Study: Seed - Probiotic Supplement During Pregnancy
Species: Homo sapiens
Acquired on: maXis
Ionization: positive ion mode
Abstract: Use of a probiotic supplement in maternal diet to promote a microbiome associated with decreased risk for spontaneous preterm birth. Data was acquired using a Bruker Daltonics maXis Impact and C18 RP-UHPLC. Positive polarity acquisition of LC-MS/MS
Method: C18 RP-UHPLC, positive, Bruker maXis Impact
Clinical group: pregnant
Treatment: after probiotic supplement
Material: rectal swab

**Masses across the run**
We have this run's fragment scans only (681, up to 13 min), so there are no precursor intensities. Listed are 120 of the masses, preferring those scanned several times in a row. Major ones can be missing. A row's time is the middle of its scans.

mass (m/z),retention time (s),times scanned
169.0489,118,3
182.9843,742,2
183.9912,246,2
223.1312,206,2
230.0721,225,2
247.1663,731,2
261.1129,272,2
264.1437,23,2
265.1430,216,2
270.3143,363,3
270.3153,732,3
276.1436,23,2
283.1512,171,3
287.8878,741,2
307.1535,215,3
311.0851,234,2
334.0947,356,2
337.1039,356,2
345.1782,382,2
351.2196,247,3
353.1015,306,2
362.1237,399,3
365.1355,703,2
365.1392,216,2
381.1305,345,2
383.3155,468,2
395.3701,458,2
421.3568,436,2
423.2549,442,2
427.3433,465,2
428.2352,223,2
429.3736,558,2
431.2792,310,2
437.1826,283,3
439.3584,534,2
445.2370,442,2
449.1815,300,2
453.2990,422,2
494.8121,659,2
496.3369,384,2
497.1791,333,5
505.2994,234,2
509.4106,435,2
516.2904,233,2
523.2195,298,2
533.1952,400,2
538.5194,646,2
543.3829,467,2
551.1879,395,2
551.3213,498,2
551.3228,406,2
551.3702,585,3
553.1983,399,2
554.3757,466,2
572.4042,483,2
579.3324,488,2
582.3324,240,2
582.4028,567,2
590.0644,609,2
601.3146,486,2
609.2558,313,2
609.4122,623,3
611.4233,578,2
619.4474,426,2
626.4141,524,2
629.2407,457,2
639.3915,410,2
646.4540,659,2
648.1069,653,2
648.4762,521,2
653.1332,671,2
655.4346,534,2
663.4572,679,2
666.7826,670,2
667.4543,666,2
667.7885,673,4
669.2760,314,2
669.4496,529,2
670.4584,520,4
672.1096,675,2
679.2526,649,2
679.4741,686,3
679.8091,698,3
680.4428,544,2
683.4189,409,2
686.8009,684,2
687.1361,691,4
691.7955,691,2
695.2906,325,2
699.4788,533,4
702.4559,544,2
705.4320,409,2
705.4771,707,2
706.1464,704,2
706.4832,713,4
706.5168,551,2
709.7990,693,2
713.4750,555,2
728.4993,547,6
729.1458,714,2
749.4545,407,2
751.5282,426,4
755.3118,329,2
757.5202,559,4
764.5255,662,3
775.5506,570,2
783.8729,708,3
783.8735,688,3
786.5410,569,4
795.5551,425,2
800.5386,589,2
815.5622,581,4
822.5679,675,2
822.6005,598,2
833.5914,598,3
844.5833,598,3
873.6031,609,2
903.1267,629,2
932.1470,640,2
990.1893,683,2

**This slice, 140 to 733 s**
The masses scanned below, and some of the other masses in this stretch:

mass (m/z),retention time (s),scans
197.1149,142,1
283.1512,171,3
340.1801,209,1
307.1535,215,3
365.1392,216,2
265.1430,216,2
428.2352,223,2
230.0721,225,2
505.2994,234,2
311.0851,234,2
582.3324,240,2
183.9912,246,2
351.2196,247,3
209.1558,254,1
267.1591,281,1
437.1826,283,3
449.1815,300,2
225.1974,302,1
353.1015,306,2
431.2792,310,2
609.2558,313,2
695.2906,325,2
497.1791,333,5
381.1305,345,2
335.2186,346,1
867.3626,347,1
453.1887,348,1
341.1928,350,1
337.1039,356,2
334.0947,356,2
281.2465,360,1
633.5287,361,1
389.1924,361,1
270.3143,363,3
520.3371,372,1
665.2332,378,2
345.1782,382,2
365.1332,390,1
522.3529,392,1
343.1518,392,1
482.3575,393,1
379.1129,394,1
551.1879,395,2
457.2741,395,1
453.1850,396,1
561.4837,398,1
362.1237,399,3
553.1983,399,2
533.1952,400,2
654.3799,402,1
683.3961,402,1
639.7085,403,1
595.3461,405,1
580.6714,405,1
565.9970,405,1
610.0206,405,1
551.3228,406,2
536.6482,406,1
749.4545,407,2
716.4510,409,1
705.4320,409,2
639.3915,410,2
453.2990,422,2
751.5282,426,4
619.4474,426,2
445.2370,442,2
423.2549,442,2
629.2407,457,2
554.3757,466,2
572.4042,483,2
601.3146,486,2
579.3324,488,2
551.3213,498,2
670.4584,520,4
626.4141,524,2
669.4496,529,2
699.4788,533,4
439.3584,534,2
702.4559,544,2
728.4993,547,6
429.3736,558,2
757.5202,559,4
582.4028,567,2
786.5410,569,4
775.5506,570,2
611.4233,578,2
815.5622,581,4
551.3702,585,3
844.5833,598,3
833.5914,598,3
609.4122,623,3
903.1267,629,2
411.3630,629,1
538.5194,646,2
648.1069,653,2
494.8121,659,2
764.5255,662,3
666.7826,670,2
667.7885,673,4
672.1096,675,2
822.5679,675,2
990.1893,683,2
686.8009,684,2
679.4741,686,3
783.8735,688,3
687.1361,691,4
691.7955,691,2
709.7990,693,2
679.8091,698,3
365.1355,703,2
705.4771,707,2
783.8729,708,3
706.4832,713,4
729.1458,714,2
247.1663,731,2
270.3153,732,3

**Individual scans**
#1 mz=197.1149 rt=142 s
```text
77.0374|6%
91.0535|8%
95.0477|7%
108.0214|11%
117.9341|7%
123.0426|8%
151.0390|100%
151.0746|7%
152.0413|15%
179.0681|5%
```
Tentative composition C9H18NaO3+. Possibly formed in the source. Some main peaks are unassigned, so the spectrum may be mixed.

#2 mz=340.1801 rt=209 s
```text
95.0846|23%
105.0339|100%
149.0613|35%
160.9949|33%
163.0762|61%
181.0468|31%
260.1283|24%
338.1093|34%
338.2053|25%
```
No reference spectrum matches. Candidate ion formulas, none certain: C14H30NO6S+ 0.11.

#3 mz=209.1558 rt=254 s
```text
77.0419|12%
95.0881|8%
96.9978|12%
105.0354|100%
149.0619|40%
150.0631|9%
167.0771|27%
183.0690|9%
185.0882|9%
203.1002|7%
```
Tentative composition C13H21O2+. A better scan would help confirm this. Some main peaks are unassigned, so the spectrum may be mixed.

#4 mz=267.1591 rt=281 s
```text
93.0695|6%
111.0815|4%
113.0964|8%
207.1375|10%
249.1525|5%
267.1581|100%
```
The ion is C15H23O4+. Estimated probability 0.93.
Fragment ions:
  m/z 93.0695 C7H9+ loss of C8H14O4
  m/z 111.0815 C7H11O+ loss of C8H12O3
  m/z 113.0964 C7H13O+ loss of C8H10O3
  m/z 207.1375 C13H19O2+ loss of C2H4O2
  m/z 267.1581 C15H23O4+ (precursor)

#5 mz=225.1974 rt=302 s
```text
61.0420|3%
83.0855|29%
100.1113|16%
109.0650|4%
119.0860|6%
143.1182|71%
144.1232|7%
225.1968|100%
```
Likely formula C13H24N2O ([M+H]+, ion C13H25N2O+). Estimated probability 0.89.
Structure candidates for C13H24N2O [M+H]+, most likely first:
  Dicyclohexylurea, O=C(NC1CCCCC1)NC1CCCCC1 26%
  something else 74%
Fragment ions:
  m/z 83.0855 C6H11+ loss of C7H14N2O
  m/z 100.1113 C6H14N+ loss of C7H11NO
  m/z 109.0650 C7H9O+ loss of C6H16N2
  m/z 119.0860 C9H11+
  m/z 143.1182 C7H15N2O+ loss of C6H10
  m/z 225.1968 C13H25N2O+ (precursor)

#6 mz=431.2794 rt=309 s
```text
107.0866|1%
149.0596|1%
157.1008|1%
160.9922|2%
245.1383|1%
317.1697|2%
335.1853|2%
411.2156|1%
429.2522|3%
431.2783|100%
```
The ion is C26H39O5+. Another ion of the same compound would help confirm this. Estimated probability 0.91.
Fragment ions:
  m/z 107.0866 C8H11+
  m/z 149.0596 C9H9O2+
  m/z 157.1008 C12H13+
  m/z 245.1383 C12H21O5+ loss of C14H18
  m/z 317.1697 C19H25O4+ loss of C7H14O
  m/z 335.1853 C19H27O5+ loss of C7H12
  m/z 431.2783 C26H39O5+ (precursor)

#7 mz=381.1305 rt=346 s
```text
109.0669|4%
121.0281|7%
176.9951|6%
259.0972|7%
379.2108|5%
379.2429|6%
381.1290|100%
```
Tentative composition C20H22NaO6+. A better scan would help confirm this. Estimated probability 0.72.
Fragment ions:
  m/z 121.0281 C7H5O2+
  m/z 259.0972 C15H15O4+ loss of C5H7NaO2
  m/z 381.1290 C20H22NaO6+ (precursor)

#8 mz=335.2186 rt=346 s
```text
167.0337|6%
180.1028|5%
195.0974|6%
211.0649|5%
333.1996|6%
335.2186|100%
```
Tentative composition C18H32NaO4+. A better scan would help confirm this.

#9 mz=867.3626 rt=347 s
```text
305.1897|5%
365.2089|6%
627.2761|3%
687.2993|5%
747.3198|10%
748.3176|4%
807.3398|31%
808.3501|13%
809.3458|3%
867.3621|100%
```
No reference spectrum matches. Formula: undetermined. Mass differences fit C2H4O2 to 807.3398, C6H12O6 to 687.2993.

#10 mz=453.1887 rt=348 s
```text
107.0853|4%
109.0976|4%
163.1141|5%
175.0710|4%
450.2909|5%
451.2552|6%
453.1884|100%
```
The ion is C24H30NaO7+. Another ion of the same compound would help confirm this.

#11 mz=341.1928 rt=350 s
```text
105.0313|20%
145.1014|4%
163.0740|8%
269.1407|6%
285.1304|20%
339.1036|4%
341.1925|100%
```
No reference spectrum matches. Candidate ion formulas, none certain: C18H29O6+ 0.11. Mass differences fit C4H8 to 285.1304.

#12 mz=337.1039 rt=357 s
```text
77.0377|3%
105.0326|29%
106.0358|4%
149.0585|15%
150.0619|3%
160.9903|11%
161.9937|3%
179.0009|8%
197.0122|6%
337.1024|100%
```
[M+Na]+ of C18H18O5, probably Diethylene glycol dibenzoate, O=C(OCCOCCOC(=O)c1ccccc1)c1ccccc1. Estimated probability 0.87. Likely class: Benzene and substituted derivatives.
Structure candidates for C18H18O5 [M+Na]+, most likely first:
  Diethylene glycol dibenzoate, O=C(OCCOCCOC(=O)c1ccccc1)c1ccccc1 87%
  something else 13%
Fragment ions:
  m/z 105.0326 C7H5O+ benzoyl
  m/z 149.0585 C9H9O2+ loss of C9H9NaO3
  m/z 337.1024 C18H18NaO5+ (precursor)

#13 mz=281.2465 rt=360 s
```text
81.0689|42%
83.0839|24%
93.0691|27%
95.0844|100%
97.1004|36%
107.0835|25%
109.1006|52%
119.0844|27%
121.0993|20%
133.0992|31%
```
Tentative composition C18H33O2+. A better scan would help confirm this. Estimated probability 0.86.
Fragment ions:
  m/z 81.0689 C6H9+
  m/z 83.0839 C6H11+ loss of C12H22O2
  m/z 93.0691 C7H9+ loss of C11H24O2
  m/z 95.0844 C7H11+ loss of C11H22O2
  m/z 97.1004 C7H13+ loss of C11H20O2
  m/z 107.0835 C8H11+ loss of C10H22O2
  m/z 109.1006 C8H13+ loss of C10H20O2
  m/z 119.0844 C9H11+
  m/z 121.0993 C9H13+ loss of C9H20O2
  m/z 133.0992 C10H13+

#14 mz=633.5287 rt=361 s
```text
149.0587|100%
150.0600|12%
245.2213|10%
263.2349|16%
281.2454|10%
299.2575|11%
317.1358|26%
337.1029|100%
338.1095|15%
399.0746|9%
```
Tentative composition C36H73O8+. A better scan would help confirm this.

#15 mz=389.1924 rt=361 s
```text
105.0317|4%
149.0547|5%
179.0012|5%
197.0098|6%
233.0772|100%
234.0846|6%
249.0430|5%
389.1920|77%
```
Tentative composition C20H30NaO6+. A better scan would help confirm this. Estimated probability 0.72.
Fragment ions:
  m/z 149.0547 C7H10NaO2+
  m/z 389.1920 C20H30NaO6+ (precursor)

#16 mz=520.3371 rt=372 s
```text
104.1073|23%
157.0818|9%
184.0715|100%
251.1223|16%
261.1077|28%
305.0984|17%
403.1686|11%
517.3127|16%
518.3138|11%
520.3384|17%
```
A weak lead: LPC 18:2, C26H50NO7P, [M+H]+. Estimated probability 0.51.
Fragment ions:
  m/z 104.1073 C5H14NO+
  m/z 184.0715 C5H15NO4P+
  m/z 261.1077 C8H22O7P+
  m/z 520.3384 C26H51NO7P+ (precursor)

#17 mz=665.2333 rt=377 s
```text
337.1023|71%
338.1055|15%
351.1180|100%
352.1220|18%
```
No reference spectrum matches. Candidate ion formulas, none certain: C28H41O18+ 0.20.

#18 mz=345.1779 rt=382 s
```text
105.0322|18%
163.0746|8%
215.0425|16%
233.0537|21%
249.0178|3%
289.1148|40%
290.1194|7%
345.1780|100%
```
Likely formula C15H31O5P ([M+Na]+, ion C15H31NaO5P+). Estimated probability 0.78. Likely class: Organic phosphonic acids and derivatives.
Structure candidates for C15H31O5P [M+Na]+, most likely first:
  butyl 3-dibutoxyphosphorylpropanoate, CCCCOC(=O)CCP(=O)(OCCCC)OCCCC 46%
  butyl 2-dibutoxyphosphorylpropanoate, CCCCOC(=O)C(C)P(=O)(OCCCC)OCCCC 7%
  something else 47%
Fragment ions:
  m/z 163.0746 C10H11O2+
  m/z 215.0425 C7H13NaO4P+ loss of C8H18O
  m/z 233.0537 C7H15NaO5P+ loss of C8H16
  m/z 289.1148 C11H23NaO5P+ loss of C4H8
  m/z 345.1780 C15H31NaO5P+ (precursor)

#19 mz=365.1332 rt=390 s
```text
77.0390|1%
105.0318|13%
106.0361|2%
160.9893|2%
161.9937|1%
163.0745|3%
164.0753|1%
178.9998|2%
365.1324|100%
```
Tentatively Di(propylene glycol) dibenzoate, CC(COCC(C)OC(=O)c1ccccc1)OC(=O)c1ccccc1 (C20H22O5, [M+Na]+). Estimated probability 0.55. Likely class: Benzene and substituted derivatives. Another ion of the same compound would help confirm this.
Fragment ions:
  m/z 77.0390 C6H5+
  m/z 163.0745 C10H11O2+
  m/z 365.1324 C20H22NaO5+ (precursor)

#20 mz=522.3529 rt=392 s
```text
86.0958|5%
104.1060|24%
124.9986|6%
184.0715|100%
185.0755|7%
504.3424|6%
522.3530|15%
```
The ion is C26H53NO7P+. Estimated probability 1.00. Likely class: Glycerophospholipids.
Fragment ions:
  m/z 86.0958 C5H12N+
  m/z 104.1060 C5H14NO+
  m/z 124.9986 C2H6O4P+
  m/z 184.0715 C5H15NO4P+
  m/z 504.3424 C26H51NO6P+ loss of H2O
  m/z 522.3530 C26H53NO7P+ (precursor)

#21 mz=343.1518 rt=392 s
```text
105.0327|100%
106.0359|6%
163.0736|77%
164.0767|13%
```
Comes out with scan 19, and together they fit one molecule, C20H22O5, as [M+Na]+ there and [M+H]+ here. Tentatively Di(propylene glycol) dibenzoate, CC(COCC(C)OC(=O)c1ccccc1)OC(=O)c1ccccc1 (C20H22O5, [M+H]+). Estimated probability 0.60. Likely class: Benzene and substituted derivatives.
Structure candidates for C20H22O5 [M+H]+, most likely first:
  Di(propylene glycol) dibenzoate, CC(COCC(C)OC(=O)c1ccccc1)OC(=O)c1ccccc1 60%
  2-(2-benzoyloxypropoxy)propyl benzoate, CC(COC(=O)c1ccccc1)OCC(C)OC(=O)c1ccccc1 11%
  3-(3-benzoyloxypropoxy)propyl benzoate, O=C(OCCCOCCCOC(=O)c1ccccc1)c1ccccc1 10%
  2-(1-benzoyloxypropan-2-yloxy)propyl benzoate, CC(COC(=O)c1ccccc1)OC(C)COC(=O)c1ccccc1 9%
  something else 10%
Fragment ions:
  m/z 105.0327 C7H5O+
  m/z 163.0736 C10H11O2+ loss of C10H12O3

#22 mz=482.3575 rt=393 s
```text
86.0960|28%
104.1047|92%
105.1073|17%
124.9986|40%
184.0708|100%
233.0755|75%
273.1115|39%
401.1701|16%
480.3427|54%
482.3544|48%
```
Likely the lipid LPC O-16:0 (C24H52NO6P, [M+H]+). A better scan would help confirm this. Estimated probability 0.74.
Fragment ions:
  m/z 86.0960 C5H12N+
  m/z 104.1047 C5H14NO+
  m/z 124.9986 C2H6O4P+
  m/z 184.0708 C5H15NO4P+
  m/z 482.3544 C24H53NO6P+ (precursor)

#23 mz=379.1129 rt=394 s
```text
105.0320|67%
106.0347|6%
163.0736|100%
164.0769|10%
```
Likely formula C20H20O6 ([M+Na]+, ion C20H20NaO6+). Estimated probability 0.74. Likely class: Benzene and substituted derivatives. A better scan would help confirm this.

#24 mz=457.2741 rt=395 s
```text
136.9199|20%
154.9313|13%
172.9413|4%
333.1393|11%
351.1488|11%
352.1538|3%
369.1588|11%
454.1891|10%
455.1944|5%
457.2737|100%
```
Tentative composition C22H42NaO8+. A better scan would help confirm this.

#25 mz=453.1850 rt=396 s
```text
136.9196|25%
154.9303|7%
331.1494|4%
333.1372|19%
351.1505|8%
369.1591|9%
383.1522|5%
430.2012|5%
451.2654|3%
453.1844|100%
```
Tentative composition C24H30NaO7+. A better scan would help confirm this.

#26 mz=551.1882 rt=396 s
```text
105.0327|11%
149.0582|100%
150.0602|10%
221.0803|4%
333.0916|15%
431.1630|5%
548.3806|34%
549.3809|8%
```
Likely formula C30H30O10 ([M+H]+, ion C30H31O10+). Estimated probability 0.82.
Structure candidates for C30H30O10 [M+H]+, most likely first:
  O=C(OCCOCCOC(=O)c1ccccc1C(=O)OCCOCCOC(=O)c1ccccc1)c1ccccc1 (in silico) 19%
  something else 81%
Fragment ions:
  m/z 105.0327 C7H5O+
  m/z 149.0582 C9H9O2+
  m/z 221.0803 C12H13O4+
  m/z 333.0916 C17H17O7+
  m/z 431.1630 C23H27O8+ loss of C7H4O2

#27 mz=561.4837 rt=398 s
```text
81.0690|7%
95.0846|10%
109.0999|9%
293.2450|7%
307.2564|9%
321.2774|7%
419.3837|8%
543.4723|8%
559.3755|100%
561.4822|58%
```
Tentative composition C36H65O4+. A better scan would help confirm this.

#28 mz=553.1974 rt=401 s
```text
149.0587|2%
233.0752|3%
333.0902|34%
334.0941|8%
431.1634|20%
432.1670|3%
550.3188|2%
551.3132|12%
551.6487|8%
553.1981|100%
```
Tentative composition C30H31O10+. What was isolated is the M+2 isotope of that ion.

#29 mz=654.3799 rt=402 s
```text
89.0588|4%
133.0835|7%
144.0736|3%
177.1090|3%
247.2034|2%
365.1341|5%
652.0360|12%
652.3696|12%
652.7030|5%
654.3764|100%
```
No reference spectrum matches. Formula: undetermined. Low-mass fragments fit 89.0588 C4H9O2+. Commonly read as 89.0588 (polyethylene glycol unit), though other structures fit.

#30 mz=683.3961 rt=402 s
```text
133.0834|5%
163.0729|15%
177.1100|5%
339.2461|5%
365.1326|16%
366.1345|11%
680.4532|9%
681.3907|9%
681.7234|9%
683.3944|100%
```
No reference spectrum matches. Formula: undetermined.

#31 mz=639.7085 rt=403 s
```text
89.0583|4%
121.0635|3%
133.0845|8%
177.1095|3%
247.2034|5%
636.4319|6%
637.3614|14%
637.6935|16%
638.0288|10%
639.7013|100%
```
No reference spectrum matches. Formula: undetermined. Low-mass fragments fit 89.0583 C4H9O2+. Commonly read as 89.0583 (polyethylene glycol unit), though other structures fit.

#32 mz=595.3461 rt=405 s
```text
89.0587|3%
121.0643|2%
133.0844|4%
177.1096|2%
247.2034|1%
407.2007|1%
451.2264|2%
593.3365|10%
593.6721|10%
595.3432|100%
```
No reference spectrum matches. Formula: undetermined. Low-mass fragments fit 89.0587 C4H9O2+. Commonly read as 89.0587 (polyethylene glycol unit), though other structures fit.

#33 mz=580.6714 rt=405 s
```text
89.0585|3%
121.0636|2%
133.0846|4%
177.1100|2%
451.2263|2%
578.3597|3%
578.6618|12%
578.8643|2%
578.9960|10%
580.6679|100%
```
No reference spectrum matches. Formula: undetermined. Low-mass fragments fit 89.0585 C4H9O2+. Commonly read as 89.0585 (polyethylene glycol unit), though other structures fit.

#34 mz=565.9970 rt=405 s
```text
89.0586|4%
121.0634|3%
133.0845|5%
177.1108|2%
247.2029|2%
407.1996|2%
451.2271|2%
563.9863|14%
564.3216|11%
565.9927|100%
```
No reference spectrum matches. Formula: undetermined. Low-mass fragments fit 89.0586 C4H9O2+. Commonly read as 89.0586 (polyethylene glycol unit), though other structures fit.

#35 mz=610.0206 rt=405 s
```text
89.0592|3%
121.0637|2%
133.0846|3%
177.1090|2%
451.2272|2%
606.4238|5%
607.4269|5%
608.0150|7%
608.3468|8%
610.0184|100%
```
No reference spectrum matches. Formula: undetermined. Low-mass fragments fit 89.0592 C4H9O2+. Commonly read as 89.0592 (polyethylene glycol unit), though other structures fit.

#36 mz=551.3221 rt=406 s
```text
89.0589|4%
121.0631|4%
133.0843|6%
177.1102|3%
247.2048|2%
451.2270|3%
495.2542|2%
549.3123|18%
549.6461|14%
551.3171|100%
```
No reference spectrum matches. Formula: undetermined. Mass differences fit C4H8 to 495.2542. Low-mass fragments fit 89.0589 C4H9O2+. Commonly read as 89.0589 (polyethylene glycol unit), though other structures fit.

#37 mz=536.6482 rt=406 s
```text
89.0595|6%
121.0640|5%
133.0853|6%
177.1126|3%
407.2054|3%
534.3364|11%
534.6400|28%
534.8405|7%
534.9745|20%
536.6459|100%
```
Reads as inorganic or metal-containing ion. A better scan would help confirm this. Estimated probability 0.64.

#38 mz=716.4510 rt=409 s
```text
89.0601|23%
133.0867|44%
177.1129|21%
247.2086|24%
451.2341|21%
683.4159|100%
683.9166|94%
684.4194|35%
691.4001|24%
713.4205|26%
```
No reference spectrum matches. Formula: undetermined. Low-mass fragments fit 89.0601 C4H9O2+. Commonly read as 89.0601 (polyethylene glycol unit), though other structures fit.

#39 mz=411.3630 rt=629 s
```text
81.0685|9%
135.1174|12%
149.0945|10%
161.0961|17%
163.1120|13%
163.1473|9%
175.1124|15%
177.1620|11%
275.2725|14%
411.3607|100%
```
The ion is C29H47O+. Estimated probability 1.00. Likely class: Steroids and steroid derivatives.
Structure candidates for C29H46O [M+H]+, most likely first:
  Stigmasta-4,6-dien-3-one, CCC(CCC(C)C1CCC2C3C=CC4=CC(=O)CCC4(C)C3CCC12C)C(C)C 36%
  Stigmasta-3,5-dien-7-one, CCC(CCC(C)C1CCC2C3C(=O)C=C4C=CCCC4(C)C3CCC12C)C(C)C 6%
  something else 58%
Fragment ions:
  m/z 81.0685 C6H9+
  m/z 135.1174 C10H15+
  m/z 149.0945 C10H13O+
  m/z 161.0961 C11H13O+
  m/z 163.1120 C11H15O+
  m/z 163.1473 C12H19+
  m/z 175.1124 C12H15O+
  m/z 177.1620 C13H21+
  m/z 275.2725 C20H35+ loss of C9H12O
  m/z 411.3607 C29H47O+ (precursor)

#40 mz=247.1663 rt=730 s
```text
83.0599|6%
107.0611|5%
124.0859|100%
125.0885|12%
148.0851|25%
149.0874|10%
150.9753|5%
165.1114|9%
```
Tentative composition C12H19N6+. Estimated probability 0.74.
Fragment ions:
  m/z 83.0599 C4H7N2+ loss of C8H12N4
  m/z 107.0611 C6H7N2+ loss of C6H12N4
  m/z 124.0859 C6H10N3+ loss of C6H9N3
  m/z 148.0851 C8H10N3+ loss of C4H9N3
  m/z 165.1114 C8H13N4+ loss of C4H6N2

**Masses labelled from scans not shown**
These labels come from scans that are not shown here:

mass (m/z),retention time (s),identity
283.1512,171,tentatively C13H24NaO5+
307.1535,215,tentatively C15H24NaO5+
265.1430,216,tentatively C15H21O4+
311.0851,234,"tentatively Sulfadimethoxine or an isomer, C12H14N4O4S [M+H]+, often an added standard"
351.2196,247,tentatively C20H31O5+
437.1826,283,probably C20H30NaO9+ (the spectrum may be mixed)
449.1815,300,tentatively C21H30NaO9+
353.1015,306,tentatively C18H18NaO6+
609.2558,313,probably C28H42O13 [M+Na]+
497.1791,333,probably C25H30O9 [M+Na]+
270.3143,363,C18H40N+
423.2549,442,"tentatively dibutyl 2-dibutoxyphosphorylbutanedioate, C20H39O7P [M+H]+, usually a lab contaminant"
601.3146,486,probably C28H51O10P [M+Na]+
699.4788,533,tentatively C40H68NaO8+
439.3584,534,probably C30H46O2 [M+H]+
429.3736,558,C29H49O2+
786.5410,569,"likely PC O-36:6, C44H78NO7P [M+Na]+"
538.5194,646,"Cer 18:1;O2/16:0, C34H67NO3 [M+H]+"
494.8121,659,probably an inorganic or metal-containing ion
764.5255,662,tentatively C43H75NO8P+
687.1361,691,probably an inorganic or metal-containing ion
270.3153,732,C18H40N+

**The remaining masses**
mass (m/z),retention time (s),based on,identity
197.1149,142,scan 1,tentatively C9H18NaO3+ (the spectrum may be mixed)
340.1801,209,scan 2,not assigned
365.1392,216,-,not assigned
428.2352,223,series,"likely an ethoxylated polymer, in a series 44.026 Da apart in neutral mass"
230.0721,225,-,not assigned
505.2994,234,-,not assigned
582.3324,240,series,"likely an ethoxylated polymer, in a series 44.026 Da apart in neutral mass"
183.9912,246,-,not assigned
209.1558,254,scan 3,tentatively C13H21O2+ (the spectrum may be mixed)
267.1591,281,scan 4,C15H23O4+
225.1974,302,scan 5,probably C13H24N2O [M+H]+
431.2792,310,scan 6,probably C26H39O5+
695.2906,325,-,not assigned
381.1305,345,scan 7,tentatively C20H22NaO6+
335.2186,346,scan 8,tentatively C18H32NaO4+
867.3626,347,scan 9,not assigned
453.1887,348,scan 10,probably C24H30NaO7+
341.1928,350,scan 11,not assigned
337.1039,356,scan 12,"likely Diethylene glycol dibenzoate, C18H18O5 [M+Na]+, usually a lab contaminant"
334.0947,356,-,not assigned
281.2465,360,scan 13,tentatively C18H33O2+
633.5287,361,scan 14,tentatively C36H73O8+
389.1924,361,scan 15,tentatively C20H30NaO6+
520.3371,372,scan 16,"tentatively LPC 18:2, C26H50NO7P [M+H]+"
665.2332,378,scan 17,not assigned
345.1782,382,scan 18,probably C15H31O5P [M+Na]+
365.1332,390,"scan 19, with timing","probably [M+Na]+ of the molecule that gives 343.1518 (tentatively Di(propylene glycol) dibenzoate), usually a lab contaminant"
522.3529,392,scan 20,C26H53NO7P+
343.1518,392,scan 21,"tentatively Di(propylene glycol) dibenzoate, C20H22O5 [M+H]+, usually a lab contaminant"
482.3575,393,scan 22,"likely LPC O-16:0, C24H52NO6P [M+H]+"
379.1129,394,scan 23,probably C20H20O6 [M+Na]+
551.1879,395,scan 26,probably C30H30O10 [M+H]+
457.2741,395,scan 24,tentatively C22H42NaO8+
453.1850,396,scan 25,tentatively C24H30NaO7+
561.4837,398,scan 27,tentatively C36H65O4+
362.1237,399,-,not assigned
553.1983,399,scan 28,perhaps an isotope peak of C30H31O10+
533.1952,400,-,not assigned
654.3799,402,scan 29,not assigned
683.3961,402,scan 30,not assigned
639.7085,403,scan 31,not assigned
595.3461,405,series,"likely an ethoxylated polymer, in a series 44.026 Da apart in neutral mass"
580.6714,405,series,"likely an ethoxylated polymer, in a series 44.026 Da apart in neutral mass"
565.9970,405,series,"likely an ethoxylated polymer, in a series 44.026 Da apart in neutral mass"
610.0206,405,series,"likely an ethoxylated polymer, in a series 44.026 Da apart in neutral mass"
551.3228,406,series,"likely an ethoxylated polymer, in a series 44.026 Da apart in neutral mass"
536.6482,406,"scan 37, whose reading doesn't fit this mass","likely an ethoxylated polymer, in a series 44.026 Da apart in neutral mass"
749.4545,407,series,"likely an ethoxylated polymer, in a series 44.026 Da apart in neutral mass"
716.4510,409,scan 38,not assigned
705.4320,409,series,"likely an ethoxylated polymer, in a series 44.026 Da apart in neutral mass"
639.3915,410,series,"likely an ethoxylated polymer, in a series 44.026 Da apart in neutral mass"
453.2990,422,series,"likely an ethoxylated polymer, in a series 44.026 Da apart in neutral mass"
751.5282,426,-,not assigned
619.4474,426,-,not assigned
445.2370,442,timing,"probably [M+Na]+ of the molecule that gives 423.2549 (tentatively dibutyl 2-dibutoxyphosphorylbutanedioate), usually a lab contaminant"
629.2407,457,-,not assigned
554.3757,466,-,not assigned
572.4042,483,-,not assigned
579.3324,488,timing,probably [M+H]+ of the molecule that gives 601.3146 (C28H51O10P)
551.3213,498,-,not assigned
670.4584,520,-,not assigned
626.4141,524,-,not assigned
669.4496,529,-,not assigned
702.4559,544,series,"likely an ethoxylated polymer, in a series 44.026 Da apart in neutral mass"
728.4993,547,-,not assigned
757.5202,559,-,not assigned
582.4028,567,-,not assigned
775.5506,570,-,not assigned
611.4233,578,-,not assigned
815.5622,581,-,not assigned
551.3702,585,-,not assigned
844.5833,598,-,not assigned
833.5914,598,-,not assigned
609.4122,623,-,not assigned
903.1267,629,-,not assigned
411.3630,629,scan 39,C29H47O+
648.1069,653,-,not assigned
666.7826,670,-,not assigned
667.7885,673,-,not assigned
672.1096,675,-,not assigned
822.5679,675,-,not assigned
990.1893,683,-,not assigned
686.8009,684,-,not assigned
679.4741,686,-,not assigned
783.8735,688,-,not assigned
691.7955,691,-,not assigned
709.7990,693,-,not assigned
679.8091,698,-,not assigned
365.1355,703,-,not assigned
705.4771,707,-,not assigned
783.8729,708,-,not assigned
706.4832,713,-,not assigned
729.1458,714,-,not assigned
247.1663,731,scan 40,tentatively C12H19N6+

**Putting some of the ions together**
- At 392 s, 2 masses probably come from one molecule, tentatively Di(propylene glycol) dibenzoate (C20H22O5), usually a lab contaminant: 343.1518 [M+H]+ and 365.1332 [M+Na]+.
- At 442 s, 2 masses probably come from one molecule, tentatively dibutyl 2-dibutoxyphosphorylbutanedioate (C20H39O7P), usually a lab contaminant: 423.2549 [M+H]+ and 445.2370 [M+Na]+.
- At 486 s, 2 masses probably come from one molecule, C28H51O10P: 601.3146 [M+Na]+ and 579.3324 [M+H]+.